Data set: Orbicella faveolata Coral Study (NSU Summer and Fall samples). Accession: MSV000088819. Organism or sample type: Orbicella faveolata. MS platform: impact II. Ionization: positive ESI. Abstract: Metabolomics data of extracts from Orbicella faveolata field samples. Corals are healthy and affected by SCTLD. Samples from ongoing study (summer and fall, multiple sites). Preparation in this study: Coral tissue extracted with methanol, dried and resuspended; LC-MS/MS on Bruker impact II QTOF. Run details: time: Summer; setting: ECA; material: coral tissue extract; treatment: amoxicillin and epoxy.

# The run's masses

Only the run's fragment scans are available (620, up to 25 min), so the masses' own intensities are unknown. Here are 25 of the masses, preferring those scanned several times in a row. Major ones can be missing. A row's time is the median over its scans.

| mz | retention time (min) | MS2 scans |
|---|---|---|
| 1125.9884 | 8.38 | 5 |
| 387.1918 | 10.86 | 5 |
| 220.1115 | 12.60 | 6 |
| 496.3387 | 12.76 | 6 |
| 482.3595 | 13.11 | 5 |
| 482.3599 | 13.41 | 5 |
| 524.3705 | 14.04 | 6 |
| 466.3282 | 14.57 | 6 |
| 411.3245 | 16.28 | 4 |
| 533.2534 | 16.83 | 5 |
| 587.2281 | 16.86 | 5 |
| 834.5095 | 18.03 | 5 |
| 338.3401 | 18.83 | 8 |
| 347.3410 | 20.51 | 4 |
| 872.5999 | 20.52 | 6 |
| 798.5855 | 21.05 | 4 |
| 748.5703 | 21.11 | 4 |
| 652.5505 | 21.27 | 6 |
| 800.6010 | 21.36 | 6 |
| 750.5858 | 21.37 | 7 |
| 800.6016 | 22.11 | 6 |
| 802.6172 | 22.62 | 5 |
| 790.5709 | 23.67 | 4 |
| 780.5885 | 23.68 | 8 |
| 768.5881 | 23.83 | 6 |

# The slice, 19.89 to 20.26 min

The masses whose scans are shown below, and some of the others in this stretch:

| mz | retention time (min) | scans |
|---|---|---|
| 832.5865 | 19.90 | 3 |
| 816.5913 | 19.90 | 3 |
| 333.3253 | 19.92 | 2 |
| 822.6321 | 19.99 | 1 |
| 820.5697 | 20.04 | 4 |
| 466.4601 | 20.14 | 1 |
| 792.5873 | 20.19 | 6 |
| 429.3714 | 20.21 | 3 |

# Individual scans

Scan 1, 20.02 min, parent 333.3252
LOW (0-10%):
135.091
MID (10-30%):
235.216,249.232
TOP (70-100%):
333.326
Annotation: The ion is C22H41N2+. Estimated probability 0.99.
Assigned peaks:
  333.326: C22H41N2+ (precursor)
  249.232: C16H29N2+ loss of C6H12
  235.216: C15H27N2+ loss of C7H14
  135.091: C8H11N2+

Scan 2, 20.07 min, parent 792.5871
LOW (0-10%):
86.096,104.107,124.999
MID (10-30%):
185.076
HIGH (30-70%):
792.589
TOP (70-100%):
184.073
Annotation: ether phosphatidylcholine; PC O-38:6; C46H82NO7P; [M+H]+. Only the total of carbons and double bonds is known.
Assigned peaks:
  792.589: C46H83NO7P+ (precursor)
  124.999: C2H6O4P+
  86.096: C5H12N+

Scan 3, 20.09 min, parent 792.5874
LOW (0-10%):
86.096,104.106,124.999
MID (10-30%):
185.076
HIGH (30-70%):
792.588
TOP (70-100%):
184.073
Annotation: Level 3: PC O-38:6 | C46H82NO7P | [M+H]+.
Assigned peaks:
  792.588: C46H83NO7P+ (precursor)
  124.999: C2H6O4P+
  86.096: C5H12N+

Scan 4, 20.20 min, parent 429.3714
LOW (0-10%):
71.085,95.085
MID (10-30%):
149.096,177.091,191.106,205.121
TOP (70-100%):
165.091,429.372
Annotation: The ion is C29H49O2+. Estimated probability 0.98. Likely class: Prenol lipids.
Assigned peaks:
  429.372: C29H49O2+ (precursor)
  205.121: C13H17O2+
  191.106: C12H15O2+
  177.091: C11H13O2+
  165.091: C10H13O2+
  149.096: C10H13O+

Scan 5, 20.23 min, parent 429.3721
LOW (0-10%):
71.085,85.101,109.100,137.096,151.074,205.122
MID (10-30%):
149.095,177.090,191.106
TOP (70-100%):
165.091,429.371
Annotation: The ion is C29H49O2+. Estimated probability 0.98. Likely class: Prenol lipids.
Assigned peaks:
  429.371: C29H49O2+ (precursor)
  205.122: C13H17O2+
  191.106: C12H15O2+
  177.090: C11H13O2+
  165.091: C10H13O2+
  149.095: C10H13O+
  137.096: C9H13O+

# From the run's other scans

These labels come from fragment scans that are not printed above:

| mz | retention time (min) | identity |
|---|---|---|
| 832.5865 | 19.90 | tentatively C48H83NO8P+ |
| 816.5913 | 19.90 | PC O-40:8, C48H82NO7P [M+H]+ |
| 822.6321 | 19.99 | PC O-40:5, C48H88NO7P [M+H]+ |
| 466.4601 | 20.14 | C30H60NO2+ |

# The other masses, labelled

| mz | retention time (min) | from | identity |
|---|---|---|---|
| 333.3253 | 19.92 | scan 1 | C22H41N2+ |
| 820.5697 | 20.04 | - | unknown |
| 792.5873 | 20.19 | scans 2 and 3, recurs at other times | PC O-38:6, C46H82NO7P [M+H]+ (perhaps background, or a peak's tail) |
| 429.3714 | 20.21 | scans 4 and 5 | C29H49O2+ |